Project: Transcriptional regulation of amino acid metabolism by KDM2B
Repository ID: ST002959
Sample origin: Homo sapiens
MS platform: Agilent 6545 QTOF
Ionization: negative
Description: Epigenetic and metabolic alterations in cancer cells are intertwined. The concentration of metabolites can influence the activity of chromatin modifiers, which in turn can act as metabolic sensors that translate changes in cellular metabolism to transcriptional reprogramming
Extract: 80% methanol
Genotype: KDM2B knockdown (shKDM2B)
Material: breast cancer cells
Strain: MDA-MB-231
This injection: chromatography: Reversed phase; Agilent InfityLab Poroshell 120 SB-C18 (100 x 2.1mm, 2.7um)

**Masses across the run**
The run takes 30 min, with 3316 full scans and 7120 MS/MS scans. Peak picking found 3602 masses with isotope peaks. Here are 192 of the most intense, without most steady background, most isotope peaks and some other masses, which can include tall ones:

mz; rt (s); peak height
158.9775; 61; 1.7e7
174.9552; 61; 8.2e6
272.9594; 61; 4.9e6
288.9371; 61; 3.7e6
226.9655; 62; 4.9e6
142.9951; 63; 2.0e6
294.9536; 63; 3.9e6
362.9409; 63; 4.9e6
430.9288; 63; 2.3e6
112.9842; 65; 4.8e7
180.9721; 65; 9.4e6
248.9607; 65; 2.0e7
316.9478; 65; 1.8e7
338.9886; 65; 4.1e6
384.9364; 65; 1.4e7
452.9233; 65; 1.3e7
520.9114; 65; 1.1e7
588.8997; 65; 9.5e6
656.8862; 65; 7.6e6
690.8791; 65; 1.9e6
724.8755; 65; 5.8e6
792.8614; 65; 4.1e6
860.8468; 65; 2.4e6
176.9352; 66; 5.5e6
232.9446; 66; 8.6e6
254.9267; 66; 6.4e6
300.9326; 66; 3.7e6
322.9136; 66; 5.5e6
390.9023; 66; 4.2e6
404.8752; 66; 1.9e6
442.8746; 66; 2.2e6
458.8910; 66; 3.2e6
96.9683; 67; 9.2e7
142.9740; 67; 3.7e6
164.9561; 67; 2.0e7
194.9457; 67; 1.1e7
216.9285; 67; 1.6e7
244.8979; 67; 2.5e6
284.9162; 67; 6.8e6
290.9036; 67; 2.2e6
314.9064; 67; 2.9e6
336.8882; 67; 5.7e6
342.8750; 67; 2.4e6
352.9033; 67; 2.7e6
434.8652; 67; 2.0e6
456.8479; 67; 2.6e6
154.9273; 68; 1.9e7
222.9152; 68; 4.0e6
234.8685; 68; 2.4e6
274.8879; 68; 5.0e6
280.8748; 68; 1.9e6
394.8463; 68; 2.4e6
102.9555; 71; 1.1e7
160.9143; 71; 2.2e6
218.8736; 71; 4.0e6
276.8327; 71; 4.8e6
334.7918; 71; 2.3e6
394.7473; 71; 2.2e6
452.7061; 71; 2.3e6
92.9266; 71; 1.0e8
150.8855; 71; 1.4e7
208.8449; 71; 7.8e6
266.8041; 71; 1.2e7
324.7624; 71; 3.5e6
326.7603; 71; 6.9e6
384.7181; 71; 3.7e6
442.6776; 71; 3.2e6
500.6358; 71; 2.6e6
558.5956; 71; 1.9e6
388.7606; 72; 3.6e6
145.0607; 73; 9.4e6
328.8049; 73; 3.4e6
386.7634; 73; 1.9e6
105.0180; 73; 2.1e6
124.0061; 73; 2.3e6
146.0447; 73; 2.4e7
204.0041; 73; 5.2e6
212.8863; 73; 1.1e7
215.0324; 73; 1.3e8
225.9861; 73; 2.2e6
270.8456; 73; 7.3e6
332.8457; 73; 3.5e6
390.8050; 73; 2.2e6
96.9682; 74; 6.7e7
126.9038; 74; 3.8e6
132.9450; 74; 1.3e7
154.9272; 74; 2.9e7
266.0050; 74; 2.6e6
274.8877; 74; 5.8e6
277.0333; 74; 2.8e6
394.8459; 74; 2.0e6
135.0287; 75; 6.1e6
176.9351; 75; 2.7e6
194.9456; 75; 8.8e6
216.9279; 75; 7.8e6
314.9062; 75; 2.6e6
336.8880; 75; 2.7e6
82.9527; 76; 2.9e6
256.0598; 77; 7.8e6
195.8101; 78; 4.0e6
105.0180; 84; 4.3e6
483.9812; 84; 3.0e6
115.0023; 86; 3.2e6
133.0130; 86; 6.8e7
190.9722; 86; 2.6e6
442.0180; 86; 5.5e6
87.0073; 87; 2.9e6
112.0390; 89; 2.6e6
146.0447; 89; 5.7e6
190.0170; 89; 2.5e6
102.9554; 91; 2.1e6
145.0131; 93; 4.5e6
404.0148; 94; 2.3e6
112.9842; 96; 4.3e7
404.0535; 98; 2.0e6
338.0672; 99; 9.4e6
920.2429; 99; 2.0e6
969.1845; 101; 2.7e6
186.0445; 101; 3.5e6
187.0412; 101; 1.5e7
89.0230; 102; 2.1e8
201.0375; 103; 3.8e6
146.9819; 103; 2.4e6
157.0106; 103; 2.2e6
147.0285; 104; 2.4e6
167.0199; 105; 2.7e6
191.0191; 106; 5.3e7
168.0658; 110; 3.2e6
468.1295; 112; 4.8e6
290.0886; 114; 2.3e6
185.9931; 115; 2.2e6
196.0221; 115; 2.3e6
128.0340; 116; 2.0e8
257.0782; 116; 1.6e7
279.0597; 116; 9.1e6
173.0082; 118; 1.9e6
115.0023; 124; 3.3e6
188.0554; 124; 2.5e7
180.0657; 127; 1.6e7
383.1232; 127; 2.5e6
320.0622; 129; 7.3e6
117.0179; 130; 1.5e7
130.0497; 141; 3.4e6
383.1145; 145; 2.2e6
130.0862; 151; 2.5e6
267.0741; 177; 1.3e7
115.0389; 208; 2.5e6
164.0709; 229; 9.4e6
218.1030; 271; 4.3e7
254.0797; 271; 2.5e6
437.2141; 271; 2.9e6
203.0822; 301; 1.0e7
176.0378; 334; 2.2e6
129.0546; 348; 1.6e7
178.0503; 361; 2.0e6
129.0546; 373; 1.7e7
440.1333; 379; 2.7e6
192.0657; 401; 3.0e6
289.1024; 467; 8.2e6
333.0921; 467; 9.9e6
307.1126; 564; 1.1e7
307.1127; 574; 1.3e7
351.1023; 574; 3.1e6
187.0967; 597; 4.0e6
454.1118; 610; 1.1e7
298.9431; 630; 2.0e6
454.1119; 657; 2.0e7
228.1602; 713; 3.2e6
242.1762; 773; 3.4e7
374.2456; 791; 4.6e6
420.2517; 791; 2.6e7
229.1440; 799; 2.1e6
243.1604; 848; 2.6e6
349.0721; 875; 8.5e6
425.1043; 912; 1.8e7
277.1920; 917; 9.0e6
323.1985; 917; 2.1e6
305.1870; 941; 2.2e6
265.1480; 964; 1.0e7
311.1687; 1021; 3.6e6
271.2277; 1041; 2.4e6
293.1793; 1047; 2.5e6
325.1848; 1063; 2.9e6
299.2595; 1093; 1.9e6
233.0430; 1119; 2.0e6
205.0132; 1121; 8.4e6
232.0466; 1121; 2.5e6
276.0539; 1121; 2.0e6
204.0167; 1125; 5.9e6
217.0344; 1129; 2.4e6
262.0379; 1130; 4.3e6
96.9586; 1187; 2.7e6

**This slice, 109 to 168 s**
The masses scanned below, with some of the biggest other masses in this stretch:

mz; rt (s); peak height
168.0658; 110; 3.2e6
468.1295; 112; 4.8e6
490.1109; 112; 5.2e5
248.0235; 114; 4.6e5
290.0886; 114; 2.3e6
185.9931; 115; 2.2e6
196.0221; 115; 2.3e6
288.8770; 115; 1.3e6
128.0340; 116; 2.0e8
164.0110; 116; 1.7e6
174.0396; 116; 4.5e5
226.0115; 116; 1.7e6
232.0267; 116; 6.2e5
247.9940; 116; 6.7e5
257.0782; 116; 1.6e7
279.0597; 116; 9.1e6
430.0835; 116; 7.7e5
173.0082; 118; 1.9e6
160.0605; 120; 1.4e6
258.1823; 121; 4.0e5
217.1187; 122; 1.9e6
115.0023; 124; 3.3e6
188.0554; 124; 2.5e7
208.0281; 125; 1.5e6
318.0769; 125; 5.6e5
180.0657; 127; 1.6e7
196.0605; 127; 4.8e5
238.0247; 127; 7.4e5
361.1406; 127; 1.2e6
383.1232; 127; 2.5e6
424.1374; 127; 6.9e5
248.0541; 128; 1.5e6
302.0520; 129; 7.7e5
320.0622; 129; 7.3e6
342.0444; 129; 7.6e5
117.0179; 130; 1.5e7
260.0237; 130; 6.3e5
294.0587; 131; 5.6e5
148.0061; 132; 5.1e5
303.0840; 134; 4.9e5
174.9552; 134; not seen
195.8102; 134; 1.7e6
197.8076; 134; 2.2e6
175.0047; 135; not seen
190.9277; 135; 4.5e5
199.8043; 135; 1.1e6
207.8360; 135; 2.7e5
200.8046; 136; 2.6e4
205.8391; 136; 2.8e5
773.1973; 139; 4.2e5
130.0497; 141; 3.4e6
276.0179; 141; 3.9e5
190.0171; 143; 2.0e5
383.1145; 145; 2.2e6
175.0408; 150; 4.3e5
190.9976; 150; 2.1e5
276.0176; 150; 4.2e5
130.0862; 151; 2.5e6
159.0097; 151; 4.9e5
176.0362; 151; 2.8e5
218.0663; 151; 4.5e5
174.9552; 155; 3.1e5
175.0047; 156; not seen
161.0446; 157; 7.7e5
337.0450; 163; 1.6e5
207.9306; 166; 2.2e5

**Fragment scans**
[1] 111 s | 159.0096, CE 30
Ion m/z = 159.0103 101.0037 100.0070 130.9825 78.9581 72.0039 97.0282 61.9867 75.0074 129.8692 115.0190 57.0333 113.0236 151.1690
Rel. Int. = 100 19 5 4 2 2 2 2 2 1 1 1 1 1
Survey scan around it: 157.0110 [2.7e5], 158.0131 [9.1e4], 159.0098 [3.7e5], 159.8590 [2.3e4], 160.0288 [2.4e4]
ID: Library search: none. Formula: undetermined.

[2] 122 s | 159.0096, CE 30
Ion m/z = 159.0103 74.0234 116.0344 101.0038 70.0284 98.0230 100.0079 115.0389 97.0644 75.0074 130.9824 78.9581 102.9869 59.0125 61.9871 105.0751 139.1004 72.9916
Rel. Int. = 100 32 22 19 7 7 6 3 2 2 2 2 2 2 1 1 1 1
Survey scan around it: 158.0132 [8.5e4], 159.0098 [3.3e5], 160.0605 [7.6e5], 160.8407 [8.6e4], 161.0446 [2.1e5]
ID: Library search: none. Formula: undetermined.

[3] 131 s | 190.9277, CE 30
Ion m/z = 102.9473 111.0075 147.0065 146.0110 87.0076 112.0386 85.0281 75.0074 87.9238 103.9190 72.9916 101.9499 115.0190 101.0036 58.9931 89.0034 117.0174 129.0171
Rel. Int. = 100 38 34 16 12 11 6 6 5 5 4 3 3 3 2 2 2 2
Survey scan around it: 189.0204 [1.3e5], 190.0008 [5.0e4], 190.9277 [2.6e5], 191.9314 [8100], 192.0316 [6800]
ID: Likely inorganic or metal-containing ion. This scan alone may not settle the call. (p = 0.78)

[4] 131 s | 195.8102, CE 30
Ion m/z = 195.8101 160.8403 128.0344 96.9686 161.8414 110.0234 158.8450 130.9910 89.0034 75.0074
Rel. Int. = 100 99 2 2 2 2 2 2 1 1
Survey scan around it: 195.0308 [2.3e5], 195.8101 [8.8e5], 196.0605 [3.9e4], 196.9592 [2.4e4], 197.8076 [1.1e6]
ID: Likely inorganic or metal-containing ion. (p = 0.80)

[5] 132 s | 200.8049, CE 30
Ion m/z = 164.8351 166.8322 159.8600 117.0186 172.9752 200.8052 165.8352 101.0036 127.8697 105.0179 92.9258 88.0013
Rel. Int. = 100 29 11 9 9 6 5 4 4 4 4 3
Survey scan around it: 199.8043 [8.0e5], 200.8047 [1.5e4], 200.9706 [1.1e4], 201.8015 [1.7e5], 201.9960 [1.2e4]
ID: Likely inorganic or metal-containing ion. (p = 0.80) The spectrum may be mixed.

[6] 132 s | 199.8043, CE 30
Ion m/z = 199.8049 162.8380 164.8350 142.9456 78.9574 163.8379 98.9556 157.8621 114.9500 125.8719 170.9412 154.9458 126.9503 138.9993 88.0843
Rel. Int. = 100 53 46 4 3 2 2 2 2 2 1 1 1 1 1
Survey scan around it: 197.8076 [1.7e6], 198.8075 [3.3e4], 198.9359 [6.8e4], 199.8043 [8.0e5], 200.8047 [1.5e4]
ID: Likely inorganic or metal-containing ion. (p = 0.80)

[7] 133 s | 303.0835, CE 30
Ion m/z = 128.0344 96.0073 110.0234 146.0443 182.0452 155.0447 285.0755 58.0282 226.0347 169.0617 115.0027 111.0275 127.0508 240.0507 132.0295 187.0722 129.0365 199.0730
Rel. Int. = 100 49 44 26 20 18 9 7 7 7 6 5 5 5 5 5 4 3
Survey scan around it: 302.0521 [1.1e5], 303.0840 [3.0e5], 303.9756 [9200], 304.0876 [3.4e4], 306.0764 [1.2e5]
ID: Likely spaglumic acid, CC(=O)NC(CC(=O)O)C(=O)NC(CCC(=O)O)C(=O)O or a close isomer (C11H16N2O8, [M-H]-). (p = 0.72). Likely class: Carboxylic acids and derivatives.
Assigned peaks: 110.0234 C5H4NO2- (C6H11NO6 lost) | 115.0027 C4H3O4- (C7H12N2O4 lost) | 127.0508 C5H7N2O2- (C6H8O6 lost) | 128.0344 C5H6NO3- (C6H9NO5 lost) | 132.0295 C4H6NO4- (C7H9NO4 lost) | 146.0443 C5H8NO4- (C6H7NO4 lost) | 155.0447 C6H7N2O3- (C5H8O5 lost) | 182.0452 C8H8NO4- (C3H7NO4 lost) | 226.0347 C9H8NO6- (C2H7NO2 lost) | 240.0507 C10H10NO6- (CH5NO2 lost)

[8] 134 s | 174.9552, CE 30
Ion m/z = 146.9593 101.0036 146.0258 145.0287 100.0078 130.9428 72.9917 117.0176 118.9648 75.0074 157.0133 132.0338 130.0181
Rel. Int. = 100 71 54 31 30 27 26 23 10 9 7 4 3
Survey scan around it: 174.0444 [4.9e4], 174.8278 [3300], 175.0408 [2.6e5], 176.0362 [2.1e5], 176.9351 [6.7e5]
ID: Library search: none. Formula: undetermined. Precursor loses CO to 146.9593.

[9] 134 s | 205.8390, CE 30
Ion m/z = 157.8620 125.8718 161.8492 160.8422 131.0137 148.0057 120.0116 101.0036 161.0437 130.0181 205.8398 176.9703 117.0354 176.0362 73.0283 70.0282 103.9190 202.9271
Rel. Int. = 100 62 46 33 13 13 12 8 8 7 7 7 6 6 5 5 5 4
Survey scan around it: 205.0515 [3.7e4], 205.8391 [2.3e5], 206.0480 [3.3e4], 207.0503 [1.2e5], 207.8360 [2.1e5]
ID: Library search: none. Formula: undetermined. Precursor loses HPO3 to 125.8718.

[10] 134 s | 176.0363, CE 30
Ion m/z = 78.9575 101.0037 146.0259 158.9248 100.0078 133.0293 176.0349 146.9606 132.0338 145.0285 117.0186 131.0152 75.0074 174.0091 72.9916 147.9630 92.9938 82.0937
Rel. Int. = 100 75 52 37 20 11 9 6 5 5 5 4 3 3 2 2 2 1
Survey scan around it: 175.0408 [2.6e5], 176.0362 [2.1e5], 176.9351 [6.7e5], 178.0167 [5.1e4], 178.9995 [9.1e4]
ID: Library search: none. Formula: undetermined. Precursor loses HNCO to 133.0293, C2H5NO2 to 101.0037.

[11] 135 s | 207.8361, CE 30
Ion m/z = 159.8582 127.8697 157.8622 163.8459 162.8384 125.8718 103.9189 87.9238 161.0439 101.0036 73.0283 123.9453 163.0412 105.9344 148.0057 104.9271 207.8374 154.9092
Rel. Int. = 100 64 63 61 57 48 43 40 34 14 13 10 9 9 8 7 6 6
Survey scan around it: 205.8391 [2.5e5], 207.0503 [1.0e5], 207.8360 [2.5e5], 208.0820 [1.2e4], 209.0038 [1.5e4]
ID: Likely inorganic or metal-containing ion. (p = 0.80)

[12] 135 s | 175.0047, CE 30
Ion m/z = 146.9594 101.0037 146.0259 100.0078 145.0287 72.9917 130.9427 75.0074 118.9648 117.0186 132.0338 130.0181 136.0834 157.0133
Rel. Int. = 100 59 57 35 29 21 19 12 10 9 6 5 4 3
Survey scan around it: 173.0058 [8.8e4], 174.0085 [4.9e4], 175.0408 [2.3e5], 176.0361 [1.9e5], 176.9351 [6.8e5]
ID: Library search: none. Formula: undetermined. Precursor loses C2H2O3 to 101.0037.

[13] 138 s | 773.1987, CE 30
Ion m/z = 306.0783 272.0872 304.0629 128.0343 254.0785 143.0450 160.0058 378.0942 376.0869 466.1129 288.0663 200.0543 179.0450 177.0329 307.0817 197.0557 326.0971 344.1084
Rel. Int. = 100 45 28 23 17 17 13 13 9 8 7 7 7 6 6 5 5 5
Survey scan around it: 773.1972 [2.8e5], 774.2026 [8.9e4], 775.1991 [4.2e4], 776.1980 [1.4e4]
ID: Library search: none. Formula: undetermined.

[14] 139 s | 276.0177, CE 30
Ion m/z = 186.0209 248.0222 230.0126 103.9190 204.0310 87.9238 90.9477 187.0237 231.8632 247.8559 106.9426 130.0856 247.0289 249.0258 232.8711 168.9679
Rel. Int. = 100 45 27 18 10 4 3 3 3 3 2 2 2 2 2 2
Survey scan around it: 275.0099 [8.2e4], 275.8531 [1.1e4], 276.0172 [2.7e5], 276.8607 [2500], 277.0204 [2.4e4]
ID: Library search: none. Tentative formulas, best first: C9H10NO7S- 0.83. Assuming C9H10NO7S-: assigned product ions: 248.0222 C8H10NO6S-, 204.0310 C7H10NO4S-, 186.0209 C7H8NO3S-.

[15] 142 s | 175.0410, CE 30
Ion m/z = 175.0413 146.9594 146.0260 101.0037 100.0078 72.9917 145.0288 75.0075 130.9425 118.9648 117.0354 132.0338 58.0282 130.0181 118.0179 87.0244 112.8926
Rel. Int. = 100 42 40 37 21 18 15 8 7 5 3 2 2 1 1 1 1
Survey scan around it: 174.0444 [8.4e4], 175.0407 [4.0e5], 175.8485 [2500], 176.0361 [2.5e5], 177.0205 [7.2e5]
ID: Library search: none. Formula: undetermined. Precursor loses CH2O to 145.0288, C2H5NO2 to 100.0078.

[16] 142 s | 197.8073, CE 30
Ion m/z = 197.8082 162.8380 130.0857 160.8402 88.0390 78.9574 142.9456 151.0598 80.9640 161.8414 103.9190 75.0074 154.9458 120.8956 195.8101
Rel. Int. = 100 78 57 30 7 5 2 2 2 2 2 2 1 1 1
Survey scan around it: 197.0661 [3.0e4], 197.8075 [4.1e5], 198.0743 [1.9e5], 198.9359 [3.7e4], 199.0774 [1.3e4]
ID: Likely inorganic or metal-containing ion. This scan alone may not settle the call. (p = 0.78)

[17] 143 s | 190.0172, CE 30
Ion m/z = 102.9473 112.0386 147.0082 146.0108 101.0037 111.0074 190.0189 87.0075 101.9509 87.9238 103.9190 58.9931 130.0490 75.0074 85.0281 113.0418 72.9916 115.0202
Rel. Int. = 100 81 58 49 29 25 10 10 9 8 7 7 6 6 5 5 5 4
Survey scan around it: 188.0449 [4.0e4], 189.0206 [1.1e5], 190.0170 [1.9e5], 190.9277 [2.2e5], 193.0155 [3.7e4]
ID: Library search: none. Formula: undetermined.

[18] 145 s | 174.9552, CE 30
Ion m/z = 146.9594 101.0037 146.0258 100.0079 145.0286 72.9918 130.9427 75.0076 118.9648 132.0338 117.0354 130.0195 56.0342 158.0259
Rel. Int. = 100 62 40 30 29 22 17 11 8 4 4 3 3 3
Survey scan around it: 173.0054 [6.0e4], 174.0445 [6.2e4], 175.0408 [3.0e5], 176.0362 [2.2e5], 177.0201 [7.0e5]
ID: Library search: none. Formula: undetermined. Precursor loses CO to 146.9594.

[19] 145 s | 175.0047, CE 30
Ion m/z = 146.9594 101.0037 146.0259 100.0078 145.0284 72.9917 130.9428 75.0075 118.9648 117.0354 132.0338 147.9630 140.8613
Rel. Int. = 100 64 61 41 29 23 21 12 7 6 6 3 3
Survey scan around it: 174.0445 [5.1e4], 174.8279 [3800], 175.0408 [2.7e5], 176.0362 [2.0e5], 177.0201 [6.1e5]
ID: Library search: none. Formula: undetermined. Precursor loses C2H2O3 to 101.0037.

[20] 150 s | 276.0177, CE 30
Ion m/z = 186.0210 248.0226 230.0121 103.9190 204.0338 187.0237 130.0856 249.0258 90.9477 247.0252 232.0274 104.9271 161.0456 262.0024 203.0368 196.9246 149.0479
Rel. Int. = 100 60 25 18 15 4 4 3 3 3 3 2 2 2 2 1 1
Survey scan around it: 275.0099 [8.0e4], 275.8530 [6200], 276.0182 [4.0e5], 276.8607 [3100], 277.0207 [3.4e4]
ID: Ion formula probably C9H10NO7S-. (p = 0.67).
Assigned peaks: 186.0210 C7H8NO3S- (C2H2O4 lost) | 230.0121 C8H8NO5S- (CH2O2 lost) | 248.0226 C8H10NO6S- (CO lost)

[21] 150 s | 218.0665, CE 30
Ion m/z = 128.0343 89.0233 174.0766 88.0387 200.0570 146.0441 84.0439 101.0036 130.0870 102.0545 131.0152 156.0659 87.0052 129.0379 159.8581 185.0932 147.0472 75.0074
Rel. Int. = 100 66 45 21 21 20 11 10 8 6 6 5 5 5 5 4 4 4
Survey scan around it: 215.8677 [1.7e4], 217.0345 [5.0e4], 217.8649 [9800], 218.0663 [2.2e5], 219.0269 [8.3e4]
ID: Composition C8H12NO6-; not identified further. (p = 0.98). Likely class: Carboxylic acids and derivatives.
Assigned peaks: 84.0439 C4H6NO- (C4H6O5 lost) | 89.0233 C3H5O3- (C5H7NO3 lost) | 102.0545 C4H8NO2- (C4H4O4 lost) | 128.0343 C5H6NO3- (C3H6O3 lost) | 130.0870 C6H12NO2- (C2O4 lost) | 146.0441 C5H8NO4- (C3H4O2 lost) | 156.0659 C7H10NO3- (CH2O3 lost) | 174.0766 C7H12NO4- (CO2 lost)

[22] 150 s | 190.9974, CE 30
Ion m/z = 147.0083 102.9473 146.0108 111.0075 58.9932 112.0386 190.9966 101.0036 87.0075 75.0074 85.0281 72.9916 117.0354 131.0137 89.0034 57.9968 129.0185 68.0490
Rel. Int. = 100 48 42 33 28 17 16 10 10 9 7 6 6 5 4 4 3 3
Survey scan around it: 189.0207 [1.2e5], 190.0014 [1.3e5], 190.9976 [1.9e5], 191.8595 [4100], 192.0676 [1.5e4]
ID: Ion formula probably C9H3O5-. This scan alone may not settle the call.

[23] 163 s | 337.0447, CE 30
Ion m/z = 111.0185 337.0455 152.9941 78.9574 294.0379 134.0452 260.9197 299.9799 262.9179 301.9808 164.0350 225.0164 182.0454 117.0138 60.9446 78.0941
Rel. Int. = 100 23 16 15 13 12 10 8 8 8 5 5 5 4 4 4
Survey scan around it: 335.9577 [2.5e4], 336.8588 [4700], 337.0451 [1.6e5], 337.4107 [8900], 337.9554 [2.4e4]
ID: C10H14N2O9P-; most likely C10H15N2O9P as [M-H]-. No structure assigned. (p = 0.95).
Assigned peaks: 111.0185 C4H3N2O2- | 134.0452 C4H8NO4- | 152.9941 C3H6O5P- (C7H8N2O4 lost) | 164.0350 C8H6NO3- (C2H8NO6P lost) | 182.0454 C8H8NO4- (C2H6NO5P lost) | 225.0164 C6H10O7P- (C4H4N2O2 lost) | 294.0379 C9H13NO8P- (HNCO lost) | 337.0455 precursor
Structure candidates for C10H15N2O9P [M-H]-, most likely first: COP(=O)(O)OCC1OC(n2ccc(=O)[nH]c2=O)C(O)C1O: 45% | O=c1ccn(C2OC(C(O)CP(=O)(O)O)C(O)C2O)c(=O)[nH]1: 13% | COC1C(O)C(COP(=O)(O)O)OC1n1ccc(=O)[nH]c1=O: 10% | none of these: 32%

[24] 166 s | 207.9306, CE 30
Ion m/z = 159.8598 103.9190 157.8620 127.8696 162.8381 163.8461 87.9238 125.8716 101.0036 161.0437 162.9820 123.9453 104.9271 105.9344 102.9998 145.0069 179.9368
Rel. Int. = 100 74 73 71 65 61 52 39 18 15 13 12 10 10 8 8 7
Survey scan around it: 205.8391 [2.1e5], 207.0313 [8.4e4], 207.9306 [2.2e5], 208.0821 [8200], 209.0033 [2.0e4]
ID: Likely inorganic or metal-containing ion. (p = 0.80)

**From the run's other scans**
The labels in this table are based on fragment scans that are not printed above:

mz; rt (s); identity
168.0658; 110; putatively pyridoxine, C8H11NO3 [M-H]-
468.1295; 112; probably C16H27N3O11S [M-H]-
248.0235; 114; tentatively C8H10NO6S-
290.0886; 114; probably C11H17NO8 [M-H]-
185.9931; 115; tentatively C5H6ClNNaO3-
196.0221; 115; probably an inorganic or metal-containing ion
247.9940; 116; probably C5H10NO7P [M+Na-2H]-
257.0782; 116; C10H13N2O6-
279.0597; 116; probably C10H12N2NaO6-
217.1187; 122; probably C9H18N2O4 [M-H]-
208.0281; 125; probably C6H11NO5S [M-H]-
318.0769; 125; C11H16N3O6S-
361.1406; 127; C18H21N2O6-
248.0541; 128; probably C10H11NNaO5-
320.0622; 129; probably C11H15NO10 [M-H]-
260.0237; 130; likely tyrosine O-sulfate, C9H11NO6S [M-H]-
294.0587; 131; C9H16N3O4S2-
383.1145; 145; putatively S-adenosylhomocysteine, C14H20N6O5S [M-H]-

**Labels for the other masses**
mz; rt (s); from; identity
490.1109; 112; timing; probably [M+Na-2H]- of the molecule that gives 468.1295 (C16H27N3O11S)
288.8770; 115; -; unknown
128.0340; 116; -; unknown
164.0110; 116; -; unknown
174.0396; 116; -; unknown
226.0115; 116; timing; probably [M-H]- of the molecule that gives 247.9940 (C5H10NO7P)
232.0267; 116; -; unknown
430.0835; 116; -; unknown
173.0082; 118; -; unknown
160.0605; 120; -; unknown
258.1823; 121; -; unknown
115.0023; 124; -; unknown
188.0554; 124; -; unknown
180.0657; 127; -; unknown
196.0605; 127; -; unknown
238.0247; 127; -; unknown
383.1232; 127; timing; probably [M+Na-2H]- of the molecule that gives 361.1406 (C18H22N2O6)
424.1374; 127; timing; probably [M+NO3]- of the molecule that gives 361.1406 (C18H22N2O6)
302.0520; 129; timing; probably [M-H-H2O]- of the molecule that gives 320.0622 (C11H15NO10)
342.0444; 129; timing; probably [M+Na-2H]- of the molecule that gives 320.0622 (C11H15NO10)
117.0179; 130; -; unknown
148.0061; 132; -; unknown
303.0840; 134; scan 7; likely spaglumic acid or an isomer, C11H16N2O8 [M-H]-
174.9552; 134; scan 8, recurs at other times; unknown (perhaps background, or a peak's tail)
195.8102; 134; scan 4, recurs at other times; probably an inorganic or metal-containing ion (perhaps background, or a peak's tail)
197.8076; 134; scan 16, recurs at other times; probably an inorganic or metal-containing ion (perhaps background, or a peak's tail)
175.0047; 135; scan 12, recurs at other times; unknown (perhaps background, or a peak's tail)
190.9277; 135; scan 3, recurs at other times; probably an inorganic or metal-containing ion (perhaps background, or a peak's tail)
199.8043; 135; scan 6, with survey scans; probably an isotope peak of 197.8076
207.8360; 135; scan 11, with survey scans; probably an isotope peak of 205.8391
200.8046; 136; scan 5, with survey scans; probably an isotope peak of 199.8043
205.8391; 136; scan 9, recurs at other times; unknown (perhaps background, or a peak's tail)
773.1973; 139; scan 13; unknown
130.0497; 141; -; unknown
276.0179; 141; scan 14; unknown
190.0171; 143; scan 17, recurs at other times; unknown (perhaps background, or a peak's tail)
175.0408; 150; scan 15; unknown
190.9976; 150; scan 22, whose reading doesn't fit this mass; unknown
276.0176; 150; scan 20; tentatively C9H10NO7S-
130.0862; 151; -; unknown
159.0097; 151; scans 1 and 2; unknown
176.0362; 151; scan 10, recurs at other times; unknown (perhaps background, or a peak's tail)
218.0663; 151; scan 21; C8H12NO6-
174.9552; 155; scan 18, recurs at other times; unknown (perhaps background, or a peak's tail)
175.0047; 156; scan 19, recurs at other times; unknown (perhaps background, or a peak's tail)
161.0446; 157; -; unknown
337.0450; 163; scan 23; probably C10H15N2O9P [M-H]-
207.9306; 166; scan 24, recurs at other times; probably an inorganic or metal-containing ion (perhaps background, or a peak's tail)

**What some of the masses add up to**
- At 112 s, 2 masses probably come from one molecule, C16H27N3O11S: 468.1295 [M-H]- and 490.1109 [M+Na-2H]-.
- At 116 s, 2 masses probably come from one molecule, C5H10NO7P: 247.9940 [M+Na-2H]- and 226.0115 [M-H]-.
- At 127 s, 3 masses probably come from one molecule, C18H22N2O6: 361.1406 [M-H]-, 424.1374 [M+NO3]- and 383.1232 [M+Na-2H]-.
- At 129 s, 3 masses probably come from one molecule, C11H15NO10: 320.0622 [M-H]-, 342.0444 [M+Na-2H]- and 302.0520 [M-H-H2O]-.